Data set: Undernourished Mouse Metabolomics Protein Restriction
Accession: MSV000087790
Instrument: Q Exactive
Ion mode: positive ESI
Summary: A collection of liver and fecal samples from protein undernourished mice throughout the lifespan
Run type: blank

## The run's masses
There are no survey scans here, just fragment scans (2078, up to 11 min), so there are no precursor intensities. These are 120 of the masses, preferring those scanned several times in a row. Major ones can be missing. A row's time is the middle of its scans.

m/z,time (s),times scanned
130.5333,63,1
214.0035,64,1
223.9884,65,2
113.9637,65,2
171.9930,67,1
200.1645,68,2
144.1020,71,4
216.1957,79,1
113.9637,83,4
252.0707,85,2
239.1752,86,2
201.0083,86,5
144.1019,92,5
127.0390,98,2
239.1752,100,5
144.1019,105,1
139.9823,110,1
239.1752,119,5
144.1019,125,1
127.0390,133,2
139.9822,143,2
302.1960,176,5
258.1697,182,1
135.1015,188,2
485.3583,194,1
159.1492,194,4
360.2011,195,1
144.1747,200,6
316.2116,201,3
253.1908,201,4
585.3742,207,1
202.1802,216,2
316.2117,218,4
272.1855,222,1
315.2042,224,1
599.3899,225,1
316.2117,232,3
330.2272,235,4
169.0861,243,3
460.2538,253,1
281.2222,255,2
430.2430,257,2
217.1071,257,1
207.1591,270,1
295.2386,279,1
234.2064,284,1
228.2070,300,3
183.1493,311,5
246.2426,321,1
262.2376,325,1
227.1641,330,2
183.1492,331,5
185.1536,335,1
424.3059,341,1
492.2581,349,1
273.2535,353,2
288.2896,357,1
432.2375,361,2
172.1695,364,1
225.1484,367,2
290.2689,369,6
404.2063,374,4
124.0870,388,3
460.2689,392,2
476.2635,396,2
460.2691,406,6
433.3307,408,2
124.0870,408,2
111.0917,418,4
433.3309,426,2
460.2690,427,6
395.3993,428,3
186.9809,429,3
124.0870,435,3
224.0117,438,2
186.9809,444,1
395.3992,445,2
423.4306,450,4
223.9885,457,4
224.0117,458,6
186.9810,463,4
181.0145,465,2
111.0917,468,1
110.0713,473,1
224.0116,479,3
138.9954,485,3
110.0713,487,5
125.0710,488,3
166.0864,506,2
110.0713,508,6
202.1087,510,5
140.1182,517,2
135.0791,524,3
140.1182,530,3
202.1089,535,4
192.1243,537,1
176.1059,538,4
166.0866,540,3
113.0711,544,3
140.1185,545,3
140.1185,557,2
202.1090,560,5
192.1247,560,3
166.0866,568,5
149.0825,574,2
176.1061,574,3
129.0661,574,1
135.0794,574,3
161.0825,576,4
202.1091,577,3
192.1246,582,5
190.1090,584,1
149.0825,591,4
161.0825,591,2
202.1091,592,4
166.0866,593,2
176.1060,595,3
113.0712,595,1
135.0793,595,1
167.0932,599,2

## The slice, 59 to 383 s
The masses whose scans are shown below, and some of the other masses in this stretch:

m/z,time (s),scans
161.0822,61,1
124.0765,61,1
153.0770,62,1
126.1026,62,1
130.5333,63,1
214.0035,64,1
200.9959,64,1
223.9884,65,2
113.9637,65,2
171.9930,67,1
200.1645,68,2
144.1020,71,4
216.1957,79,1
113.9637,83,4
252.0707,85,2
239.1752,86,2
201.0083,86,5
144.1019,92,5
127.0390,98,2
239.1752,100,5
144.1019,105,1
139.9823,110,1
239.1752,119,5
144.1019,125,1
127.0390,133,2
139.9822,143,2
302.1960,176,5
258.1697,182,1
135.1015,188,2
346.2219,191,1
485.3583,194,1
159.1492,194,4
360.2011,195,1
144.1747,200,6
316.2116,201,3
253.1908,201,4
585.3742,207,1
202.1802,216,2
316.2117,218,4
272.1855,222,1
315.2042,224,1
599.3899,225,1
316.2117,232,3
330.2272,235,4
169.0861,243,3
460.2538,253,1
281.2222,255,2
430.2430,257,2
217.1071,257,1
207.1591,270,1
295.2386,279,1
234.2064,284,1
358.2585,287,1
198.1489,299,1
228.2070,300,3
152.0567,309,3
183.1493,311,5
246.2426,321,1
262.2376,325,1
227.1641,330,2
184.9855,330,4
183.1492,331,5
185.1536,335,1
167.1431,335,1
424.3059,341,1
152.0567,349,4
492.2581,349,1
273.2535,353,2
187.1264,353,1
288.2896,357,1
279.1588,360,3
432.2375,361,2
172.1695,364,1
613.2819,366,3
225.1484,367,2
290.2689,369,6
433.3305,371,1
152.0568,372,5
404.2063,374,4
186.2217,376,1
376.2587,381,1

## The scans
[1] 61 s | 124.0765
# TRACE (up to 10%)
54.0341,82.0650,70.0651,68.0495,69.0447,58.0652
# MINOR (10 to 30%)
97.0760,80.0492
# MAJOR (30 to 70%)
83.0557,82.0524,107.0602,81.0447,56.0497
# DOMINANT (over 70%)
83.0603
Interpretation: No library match. No formula scored well. By mass alone: 82.0650 C5H8N+, 80.0492 C5H6N+, 70.0651 C4H8N+, 68.0495 C4H6N+, 56.0497 C3H6N+, 54.0341 C3H4N+.

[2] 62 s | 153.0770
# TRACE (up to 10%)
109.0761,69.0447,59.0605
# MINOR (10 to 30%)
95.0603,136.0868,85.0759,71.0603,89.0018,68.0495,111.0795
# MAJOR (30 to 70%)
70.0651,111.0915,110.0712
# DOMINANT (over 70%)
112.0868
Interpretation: Ion formula probably C6H9N4O+.

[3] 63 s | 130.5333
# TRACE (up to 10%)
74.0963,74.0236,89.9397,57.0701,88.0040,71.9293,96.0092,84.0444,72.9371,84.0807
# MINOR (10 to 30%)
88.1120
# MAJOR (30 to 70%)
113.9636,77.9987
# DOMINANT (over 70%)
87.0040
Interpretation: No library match. No formula scored well.

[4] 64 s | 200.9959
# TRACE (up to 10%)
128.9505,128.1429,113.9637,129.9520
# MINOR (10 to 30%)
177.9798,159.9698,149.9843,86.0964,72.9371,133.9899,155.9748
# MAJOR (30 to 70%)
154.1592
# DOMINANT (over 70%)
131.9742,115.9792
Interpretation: Reads as inorganic or metal-containing ion.

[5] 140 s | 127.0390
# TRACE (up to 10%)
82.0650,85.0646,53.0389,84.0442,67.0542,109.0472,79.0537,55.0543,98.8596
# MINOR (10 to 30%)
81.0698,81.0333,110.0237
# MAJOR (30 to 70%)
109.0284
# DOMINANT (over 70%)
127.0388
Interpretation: Ion formula C6H7O3+; adduct and structure open.
Assigned peaks: 127.0388 = precursor; 109.0284 = C6H5O2+ loss of H2O; 81.0333 = C5H5O+ loss of CH2O2; 55.0543 = C4H7+ loss of C2O3; 53.0389 = C4H5+ loss of C2H2O3

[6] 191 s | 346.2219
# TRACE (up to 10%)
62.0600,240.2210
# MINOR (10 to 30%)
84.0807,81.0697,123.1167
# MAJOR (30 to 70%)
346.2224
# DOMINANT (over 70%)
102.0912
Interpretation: C17H32NO6+; most likely C17H31NO6 as [M+H]+. No structure assigned.
Assigned peaks: 346.2224 = precursor; 123.1167 = C9H15+; 102.0912 = C5H12NO+; 84.0807 = C5H10N+; 81.0697 = C6H9+; 62.0600 = C2H8NO+
Possible structures for C17H31NO6 [M+H]+ (probability): CC1(C)CC(OC(=O)CCC(=O)OCCO)CC(C)(C)N1CCO (in silico) 0.16; CC1(C)CC(OCCOC(=O)CCC(=O)O)CC(C)(C)N1CCO (in silico) 0.05; not listed 0.79

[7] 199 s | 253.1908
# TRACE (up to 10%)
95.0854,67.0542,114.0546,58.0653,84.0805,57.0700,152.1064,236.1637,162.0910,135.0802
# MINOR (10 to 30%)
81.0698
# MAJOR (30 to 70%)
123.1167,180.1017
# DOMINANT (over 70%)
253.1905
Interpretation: Ion formula C14H25N2O2+; adduct and structure open.
Assigned peaks: 253.1905 = precursor; 180.1017 = C10H14NO2+ loss of C4H11N; 123.1167 = C9H15+; 114.0546 = C5H8NO2+; 95.0854 = C7H11+; 84.0805 = C5H10N+; 81.0698 = C6H9+; 67.0542 = C5H7+; 58.0653 = C3H8N+; 57.0700 = C4H9+

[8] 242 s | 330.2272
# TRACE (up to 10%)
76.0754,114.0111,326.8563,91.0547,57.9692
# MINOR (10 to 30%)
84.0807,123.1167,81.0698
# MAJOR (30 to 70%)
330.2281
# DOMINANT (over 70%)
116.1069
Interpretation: C17H32NO5+; most likely C17H31NO5 as [M+H]+. No structure assigned. Class: Fatty Acyls.
Assigned peaks: 330.2281 = precursor; 123.1167 = C9H15+; 116.1069 = C6H14NO+; 91.0547 = C7H7+; 84.0807 = C5H10N+; 81.0698 = C6H9+; 76.0754 = C3H10NO+
Possible structures for C17H31NO5 [M+H]+ (probability): COCCN1C(C)(C)CC(OC(=O)CCCC(=O)O)CC1(C)C (in silico) 0.09; COCCN1C(C)(C)CC(OC(=O)CCC(=O)OC)CC1(C)C (in silico) 0.06; not listed 0.85

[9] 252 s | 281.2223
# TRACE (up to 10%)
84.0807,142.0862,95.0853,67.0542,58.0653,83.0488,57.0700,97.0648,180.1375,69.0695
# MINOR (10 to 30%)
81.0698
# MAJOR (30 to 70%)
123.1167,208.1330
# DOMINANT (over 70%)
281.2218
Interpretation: C16H29N2O2+; most likely C16H28N2O2 as [M+H]+. No structure assigned.
Assigned peaks: 281.2218 = precursor; 208.1330 = C12H18NO2+ loss of C4H11N; 180.1375 = C11H18NO+; 142.0862 = C7H12NO2+; 123.1167 = C9H15+; 97.0648 = C6H9O+; 95.0853 = C7H11+; 84.0807 = C5H10N+; 83.0488 = C5H7O+; 81.0698 = C6H9+; 67.0542 = C5H7+; 58.0653 = C3H8N+; 57.0700 = C4H9+
Possible structures for C16H28N2O2 [M+H]+ (probability): CC(C)C1CC(=O)N(C2CC(C)(C)NC(C)(C)C2)C1=O 0.23; CCCC1CC(=O)N(C2CC(C)(C)NC(C)(C)C2)C1=O 0.08; not listed 0.69

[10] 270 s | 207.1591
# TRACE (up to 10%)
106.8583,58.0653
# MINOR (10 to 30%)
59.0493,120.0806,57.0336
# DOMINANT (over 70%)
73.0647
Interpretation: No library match. Ranked ion formulas (unconfirmed): C10H23O4+, score 0.72. The first would be C10H22O4 as [M+H]+. Under C10H23O4+: assigned ions: 73.0647 C4H9O+, 59.0493 C3H7O+, 57.0336 C3H5O+.

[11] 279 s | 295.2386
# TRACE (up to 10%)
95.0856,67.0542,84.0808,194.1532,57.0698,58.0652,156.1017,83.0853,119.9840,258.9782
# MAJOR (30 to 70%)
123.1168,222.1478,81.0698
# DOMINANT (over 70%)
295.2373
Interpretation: C17H31N2O2+; most likely C17H30N2O2 as [M+H]+. No structure assigned.
Assigned peaks: 295.2373 = precursor; 222.1478 = C13H20NO2+ loss of C4H11N; 194.1532 = C12H20NO+; 156.1017 = C8H14NO2+; 123.1168 = C9H15+; 95.0856 = C7H11+; 84.0808 = C5H10N+; 83.0853 = C6H11+; 81.0698 = C6H9+; 67.0542 = C5H7+; 58.0652 = C3H8N+; 57.0698 = C4H9+
Possible structures for C17H30N2O2 [M+H]+ (probability): CC1(C)CC(N2C(=O)CC(C(C)(C)C)C2=O)CC(C)(C)N1 0.07; CCC(C)C1CC(=O)N(C2CC(C)(C)NC(C)(C)C2)C1=O 0.05; CCCCC1CC(=O)N(C2CC(C)(C)NC(C)(C)C2)C1=O 0.04; CC(C)CC1CC(=O)N(C2CC(C)(C)NC(C)(C)C2)C1=O 0.03; not listed 0.81

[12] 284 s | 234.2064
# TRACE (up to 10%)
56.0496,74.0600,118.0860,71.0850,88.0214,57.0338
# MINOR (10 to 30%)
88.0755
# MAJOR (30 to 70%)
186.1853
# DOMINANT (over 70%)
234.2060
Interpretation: Ion formula C12H28NO3+; adduct and structure open. Class: Organonitrogen compounds.
Assigned peaks: 234.2060 = precursor; 186.1853 = C11H24NO+ loss of CH4O2; 118.0860 = C5H12NO2+; 88.0755 = C4H10NO+; 74.0600 = C3H8NO+; 71.0850 = C5H11+; 57.0338 = C3H5O+; 56.0496 = C3H6N+

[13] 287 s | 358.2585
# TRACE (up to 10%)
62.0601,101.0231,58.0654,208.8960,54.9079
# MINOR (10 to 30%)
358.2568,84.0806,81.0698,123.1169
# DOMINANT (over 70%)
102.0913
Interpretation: Ion formula probably C19H36NO5+.
Assigned peaks: 358.2568 = precursor; 123.1169 = C9H15+; 102.0913 = C5H12NO+; 101.0231 = C4H5O3+; 84.0806 = C5H10N+; 81.0698 = C6H9+; 62.0601 = C2H8NO+
Possible structures for C19H35NO5 [M+H]+ (probability): CCCCOC(=O)CCC(=O)OC1CC(C)(C)N(CCO)C(C)(C)C1 (in silico) 0.12; not listed 0.88

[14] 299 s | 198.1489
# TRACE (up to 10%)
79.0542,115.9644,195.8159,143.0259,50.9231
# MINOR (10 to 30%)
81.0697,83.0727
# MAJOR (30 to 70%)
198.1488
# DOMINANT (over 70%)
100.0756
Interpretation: Ion formula C11H20NO2+; adduct and structure open.
Assigned peaks: 198.1488 = precursor; 100.0756 = C5H10NO+ loss of C6H10O; 81.0697 = C6H9+; 79.0542 = C6H7+

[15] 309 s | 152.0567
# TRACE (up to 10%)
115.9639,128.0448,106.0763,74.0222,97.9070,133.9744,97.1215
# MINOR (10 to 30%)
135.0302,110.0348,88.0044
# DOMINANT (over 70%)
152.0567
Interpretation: Ion formula C5H6N5O+; adduct and structure open.

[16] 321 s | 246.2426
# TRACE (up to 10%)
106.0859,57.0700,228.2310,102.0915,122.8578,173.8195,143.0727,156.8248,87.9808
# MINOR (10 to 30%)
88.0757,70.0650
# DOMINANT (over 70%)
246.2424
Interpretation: Ion formula C14H32NO2+; adduct and structure open.
Assigned peaks: 246.2424 = precursor; 228.2310 = C14H30NO+ loss of H2O; 57.0700 = C4H9+

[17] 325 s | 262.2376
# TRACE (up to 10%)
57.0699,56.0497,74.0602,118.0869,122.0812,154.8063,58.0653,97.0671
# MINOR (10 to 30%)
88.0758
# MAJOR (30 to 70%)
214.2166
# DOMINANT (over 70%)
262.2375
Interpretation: Ion formula C14H32NO3+; adduct and structure open.
Assigned peaks: 262.2375 = precursor; 214.2166 = C13H28NO+ loss of CH4O2; 122.0812 = C4H12NO3+; 118.0869 = C5H12NO2+; 88.0758 = C4H10NO+; 74.0602 = C3H8NO+; 58.0653 = C3H8N+; 57.0699 = C4H9+; 56.0497 = C3H6N+

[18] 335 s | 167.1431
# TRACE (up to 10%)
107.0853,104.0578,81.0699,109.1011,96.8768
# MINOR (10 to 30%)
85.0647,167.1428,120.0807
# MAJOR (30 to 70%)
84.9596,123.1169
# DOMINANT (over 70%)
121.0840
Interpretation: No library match. No formula scored well. By mass alone: 123.1169 C9H15+, 109.1011 C8H13+, 107.0853 C8H11+, 85.0647 C5H9O+, 81.0699 C6H9+.

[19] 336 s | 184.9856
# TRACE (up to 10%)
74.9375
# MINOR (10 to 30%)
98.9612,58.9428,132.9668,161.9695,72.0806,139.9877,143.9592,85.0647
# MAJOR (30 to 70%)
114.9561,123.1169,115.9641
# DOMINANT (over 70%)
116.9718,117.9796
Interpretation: Reads as inorganic or metal-containing ion.

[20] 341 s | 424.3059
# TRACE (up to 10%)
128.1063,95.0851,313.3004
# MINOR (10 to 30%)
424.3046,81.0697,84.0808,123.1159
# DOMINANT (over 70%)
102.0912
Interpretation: C24H42NO5+; most likely C24H41NO5 as [M+H]+. No structure assigned.
Assigned peaks: 424.3046 = precursor; 128.1063 = C7H14NO+; 123.1159 = C9H15+; 102.0912 = C5H12NO+; 95.0851 = C7H11+; 84.0808 = C5H10N+; 81.0697 = C6H9+

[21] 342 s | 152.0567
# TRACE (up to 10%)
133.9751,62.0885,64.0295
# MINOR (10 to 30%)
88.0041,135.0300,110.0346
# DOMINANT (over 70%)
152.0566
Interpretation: Ion formula C5H6N5O+; adduct and structure open.

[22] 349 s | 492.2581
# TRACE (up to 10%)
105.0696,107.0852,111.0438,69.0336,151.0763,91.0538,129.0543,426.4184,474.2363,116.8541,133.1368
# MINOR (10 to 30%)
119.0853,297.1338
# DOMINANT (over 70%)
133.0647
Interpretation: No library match. Ranked ion formulas (unconfirmed): C26H38NO8+, score 0.30. By mass alone: 119.0853 C9H11+, 107.0852 C8H11+, 105.0696 C8H9+, 69.0336 C4H5O+.

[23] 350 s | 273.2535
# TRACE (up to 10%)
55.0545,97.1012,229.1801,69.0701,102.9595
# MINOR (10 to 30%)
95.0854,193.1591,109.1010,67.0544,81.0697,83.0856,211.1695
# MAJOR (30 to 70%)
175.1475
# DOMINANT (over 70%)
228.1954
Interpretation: Ion formula probably C15H33N2O2+. This scan alone may not settle the call.
Assigned peaks: 228.1954 = C13H26NO2+ loss of C2H7N; 109.1010 = C8H13+; 97.1012 = C7H13+; 95.0854 = C7H11+; 83.0856 = C6H11+; 81.0697 = C6H9+; 69.0701 = C5H9+; 67.0544 = C5H7+; 55.0545 = C4H7+

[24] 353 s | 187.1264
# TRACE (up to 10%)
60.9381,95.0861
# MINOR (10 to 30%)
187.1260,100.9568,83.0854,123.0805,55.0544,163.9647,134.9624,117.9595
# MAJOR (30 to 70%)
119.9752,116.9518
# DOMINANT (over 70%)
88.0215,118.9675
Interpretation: [M+H]+ of C9H18N2S; best candidate, uncertain: 3-cyclohexyl-1,1-dimethylthiourea, CN(C)C(=S)NC1CCCCC1. Some main peaks are unassigned, so the spectrum may be mixed.

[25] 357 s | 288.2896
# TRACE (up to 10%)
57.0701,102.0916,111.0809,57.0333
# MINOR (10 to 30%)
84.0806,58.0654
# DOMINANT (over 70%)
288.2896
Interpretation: Ion formula C17H38NO2+; adduct and structure open.
Assigned peaks: 288.2896 = precursor; 111.0809 = C7H11O+; 102.0916 = C5H12NO+; 84.0806 = C5H10N+; 58.0654 = C3H8N+; 57.0701 = C4H9+; 57.0333 = C3H5O+

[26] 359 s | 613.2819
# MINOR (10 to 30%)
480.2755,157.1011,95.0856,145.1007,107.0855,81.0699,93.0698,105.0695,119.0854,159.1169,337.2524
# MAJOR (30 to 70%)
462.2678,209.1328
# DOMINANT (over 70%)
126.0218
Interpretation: [M+NH4]+ of C26H45NO10S2; a weak lead is 3-Sulfocholyltaurine, CC(CCC(=O)NCCS(=O)(=O)O)C1CCC2C3C(O)CC4CC(OS(=O)(=O)O)CCC4(C)C3CC(O)C12C or something close to it. Class: Steroids and steroid derivatives.
Assigned peaks: 462.2678 = C22H40NO9+; 209.1328 = C16H17+; 159.1169 = C12H15+; 157.1011 = C12H13+; 145.1007 = C11H13+; 126.0218 = C2H8NO3S+; 119.0854 = C9H11+; 107.0855 = C8H11+; 105.0695 = C8H9+; 95.0856 = C7H11+; 93.0698 = C7H9+; 81.0699 = C6H9+
Possible structures for C26H45NO10S2 [M+NH4]+ (probability): 3-Sulfocholyltaurine, CC(CCC(=O)NCCS(=O)(=O)O)C1CCC2C3C(O)CC4CC(OS(=O)(=O)O)CCC4(C)C3CC(O)C12C 0.26; CC(CCC(=O)NCCS(=O)(=O)O)C1CCC2C3C(OS(=O)(=O)O)CC4CC(O)CCC4(C)C3CC(O)C12C 0.16; not listed 0.58

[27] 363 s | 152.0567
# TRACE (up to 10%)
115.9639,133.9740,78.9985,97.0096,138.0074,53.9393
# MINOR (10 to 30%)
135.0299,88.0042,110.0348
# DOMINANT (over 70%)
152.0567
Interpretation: Ion formula C5H6N5O+; adduct and structure open.

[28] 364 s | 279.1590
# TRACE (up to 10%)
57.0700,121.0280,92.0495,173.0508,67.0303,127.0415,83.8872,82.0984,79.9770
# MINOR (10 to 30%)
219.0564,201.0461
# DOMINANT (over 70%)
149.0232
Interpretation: C16H23O4+; most likely C16H22O4 as [M+H]+. No structure assigned. Class: Benzene and substituted derivatives. This scan alone may not settle the call.
Assigned peaks: 149.0232 = C8H5O3+; 121.0280 = C7H5O2+; 57.0700 = C4H9+

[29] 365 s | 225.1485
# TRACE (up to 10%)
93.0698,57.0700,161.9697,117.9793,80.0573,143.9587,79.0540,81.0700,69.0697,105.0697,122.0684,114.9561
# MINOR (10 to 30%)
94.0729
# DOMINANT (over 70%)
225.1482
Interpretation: Ion formula probably C13H21O3+. This scan alone may not settle the call.

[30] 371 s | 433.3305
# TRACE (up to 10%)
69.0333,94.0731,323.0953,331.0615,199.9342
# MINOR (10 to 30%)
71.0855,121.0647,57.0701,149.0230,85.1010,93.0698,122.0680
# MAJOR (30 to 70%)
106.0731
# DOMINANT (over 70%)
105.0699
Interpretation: C27H45O4+; most likely C27H44O4 as [M+H]+. No structure assigned. Class: Benzene and substituted derivatives. This scan alone may not settle the call.
Assigned peaks: 149.0230 = C8H5O3+; 121.0647 = C8H9O+; 105.0699 = C8H9+; 93.0698 = C7H9+; 85.1010 = C6H13+; 71.0855 = C5H11+; 69.0333 = C4H5O+; 57.0701 = C4H9+
Possible structures for C27H44O4 [M+H]+ (probability): 2-O-decyl 1-O-nonyl benzene-1,2-dicarboxylate, CCCCCCCCCCOC(=O)c1ccccc1C(=O)OCCCCCCCCC 0.28; CC(C)CCCCCCCOC(=O)c1ccccc1C(=O)OCCCCCCC(C)C 0.03; CC(CCCOC(=O)c1ccccc1C(=O)OCCC(C)CC(C)(C)C)CC(C)(C)C (in silico) 0.03; not listed 0.66

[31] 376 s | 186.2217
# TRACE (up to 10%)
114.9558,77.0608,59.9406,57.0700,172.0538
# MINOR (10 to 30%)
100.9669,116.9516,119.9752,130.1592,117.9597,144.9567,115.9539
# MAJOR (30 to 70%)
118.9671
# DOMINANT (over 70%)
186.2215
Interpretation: Ion formula C12H28N+; adduct and structure open. Some main peaks are unassigned, so the spectrum may be mixed.

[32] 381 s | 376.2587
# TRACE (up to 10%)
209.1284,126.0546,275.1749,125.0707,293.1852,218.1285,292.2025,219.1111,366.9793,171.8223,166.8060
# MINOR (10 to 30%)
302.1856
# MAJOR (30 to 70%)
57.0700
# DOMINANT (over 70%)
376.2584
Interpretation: Likely CC(C)(C)C(=O)Nc1cc(NC(=O)C(C)(C)C)cc(NC(=O)C(C)(C)C)c1 (C21H33N3O3, [M+H]+). Class: Benzene and substituted derivatives.
Assigned peaks: 376.2584 = precursor; 302.1856 = C17H24N3O2+ loss of C4H10O; 293.1852 = C16H25N2O3+ loss of C5H9N; 292.2025 = C16H26N3O2+ loss of C5H8O; 275.1749 = C16H23N2O2+; 218.1285 = C12H16N3O+; 209.1284 = C11H17N2O2+; 126.0546 = C6H8NO2+; 125.0707 = C6H9N2O+; 57.0700 = C4H9+
Possible structures for C21H33N3O3 [M+H]+ (probability): CC(C)(C)C(=O)Nc1cc(NC(=O)C(C)(C)C)cc(NC(=O)C(C)(C)C)c1 0.74; not listed 0.26

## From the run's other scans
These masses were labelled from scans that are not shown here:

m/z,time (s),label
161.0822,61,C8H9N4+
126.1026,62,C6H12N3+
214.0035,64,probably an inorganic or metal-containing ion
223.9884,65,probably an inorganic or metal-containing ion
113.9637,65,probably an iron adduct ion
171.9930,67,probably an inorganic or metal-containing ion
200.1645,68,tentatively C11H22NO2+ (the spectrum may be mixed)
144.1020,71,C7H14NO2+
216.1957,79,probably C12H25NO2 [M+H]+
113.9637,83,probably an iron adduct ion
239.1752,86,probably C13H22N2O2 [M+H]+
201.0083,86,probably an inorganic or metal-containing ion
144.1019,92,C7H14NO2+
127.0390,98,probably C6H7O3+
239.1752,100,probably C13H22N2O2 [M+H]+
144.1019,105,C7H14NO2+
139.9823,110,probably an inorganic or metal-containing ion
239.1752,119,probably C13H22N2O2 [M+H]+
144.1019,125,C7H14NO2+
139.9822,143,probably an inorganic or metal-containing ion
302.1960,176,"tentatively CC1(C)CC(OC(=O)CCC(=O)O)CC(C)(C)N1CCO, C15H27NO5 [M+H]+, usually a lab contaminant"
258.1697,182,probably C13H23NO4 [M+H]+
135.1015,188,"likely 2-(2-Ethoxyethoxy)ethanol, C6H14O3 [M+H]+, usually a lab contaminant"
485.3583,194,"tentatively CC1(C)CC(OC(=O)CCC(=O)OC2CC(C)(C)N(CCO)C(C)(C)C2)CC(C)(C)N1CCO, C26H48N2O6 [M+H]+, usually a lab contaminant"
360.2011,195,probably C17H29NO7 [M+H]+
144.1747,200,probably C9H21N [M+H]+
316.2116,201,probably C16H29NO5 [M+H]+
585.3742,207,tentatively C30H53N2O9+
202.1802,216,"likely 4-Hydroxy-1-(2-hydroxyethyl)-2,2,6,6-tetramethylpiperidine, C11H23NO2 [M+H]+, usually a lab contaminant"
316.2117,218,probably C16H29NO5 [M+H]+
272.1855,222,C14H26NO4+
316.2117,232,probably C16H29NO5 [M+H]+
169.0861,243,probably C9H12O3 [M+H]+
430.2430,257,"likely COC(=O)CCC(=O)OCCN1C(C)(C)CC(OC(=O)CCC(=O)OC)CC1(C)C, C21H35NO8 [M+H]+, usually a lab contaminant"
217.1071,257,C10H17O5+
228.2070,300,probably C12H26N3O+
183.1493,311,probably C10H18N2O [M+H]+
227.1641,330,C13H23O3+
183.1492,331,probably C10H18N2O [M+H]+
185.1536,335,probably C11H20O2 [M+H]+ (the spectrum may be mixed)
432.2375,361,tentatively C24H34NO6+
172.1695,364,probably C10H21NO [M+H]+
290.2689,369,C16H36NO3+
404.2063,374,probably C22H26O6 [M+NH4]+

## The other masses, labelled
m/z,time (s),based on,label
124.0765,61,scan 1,unknown
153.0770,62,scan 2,tentatively C6H9N4O+
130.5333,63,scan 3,unknown
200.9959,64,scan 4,probably an inorganic or metal-containing ion
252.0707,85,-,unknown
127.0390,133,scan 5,C6H7O3+
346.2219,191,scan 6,probably C17H31NO6 [M+H]+
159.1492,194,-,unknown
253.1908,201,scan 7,C14H25N2O2+
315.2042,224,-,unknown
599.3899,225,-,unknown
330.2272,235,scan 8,probably C17H31NO5 [M+H]+
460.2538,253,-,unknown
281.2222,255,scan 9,probably C16H28N2O2 [M+H]+
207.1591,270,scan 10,unknown
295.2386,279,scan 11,probably C17H30N2O2 [M+H]+
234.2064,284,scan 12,C12H28NO3+
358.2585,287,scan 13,tentatively C19H36NO5+
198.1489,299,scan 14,C11H20NO2+
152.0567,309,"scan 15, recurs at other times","probably C5H6N5O+ (perhaps background, or a peak's tail)"
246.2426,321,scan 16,C14H32NO2+
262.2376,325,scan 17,C14H32NO3+
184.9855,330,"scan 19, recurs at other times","probably an inorganic or metal-containing ion (perhaps background, or a peak's tail)"
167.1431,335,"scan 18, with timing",probably [M+H-H2O]+ of the molecule that gives 185.1536 (C11H20O2)
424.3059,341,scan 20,probably C24H41NO5 [M+H]+
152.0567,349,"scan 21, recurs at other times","probably C5H6N5O+ (perhaps background, or a peak's tail)"
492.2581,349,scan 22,unknown
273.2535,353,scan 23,tentatively C15H33N2O2+
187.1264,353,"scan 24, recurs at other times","tentatively 3-cyclohexyl-1,1-dimethylthiourea, C9H18N2S [M+H]+ (the spectrum may be mixed) (perhaps background, or a peak's tail)"
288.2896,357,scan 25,C17H38NO2+
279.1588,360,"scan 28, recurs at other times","probably C16H22O4 [M+H]+ (perhaps background, or a peak's tail)"
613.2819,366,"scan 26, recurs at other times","tentatively 3-Sulfocholyltaurine or an isomer, C26H45NO10S2 [M+NH4]+ (perhaps background, or a peak's tail)"
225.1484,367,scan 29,tentatively C13H21O3+
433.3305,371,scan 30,probably C27H44O4 [M+H]+
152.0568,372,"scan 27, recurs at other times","probably C5H6N5O+ (perhaps background, or a peak's tail)"
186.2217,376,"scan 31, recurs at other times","probably C12H28N+ (the spectrum may be mixed) (perhaps background, or a peak's tail)"
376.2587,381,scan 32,"likely CC(C)(C)C(=O)Nc1cc(NC(=O)C(C)(C)C)cc(NC(=O)C(C)(C)C)c1, C21H33N3O3 [M+H]+, usually a lab contaminant"

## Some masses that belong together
- At 335 s, 2 masses probably come from one molecule, C11H20O2: 185.1536 [M+H]+ and 167.1431 [M+H-H2O]+.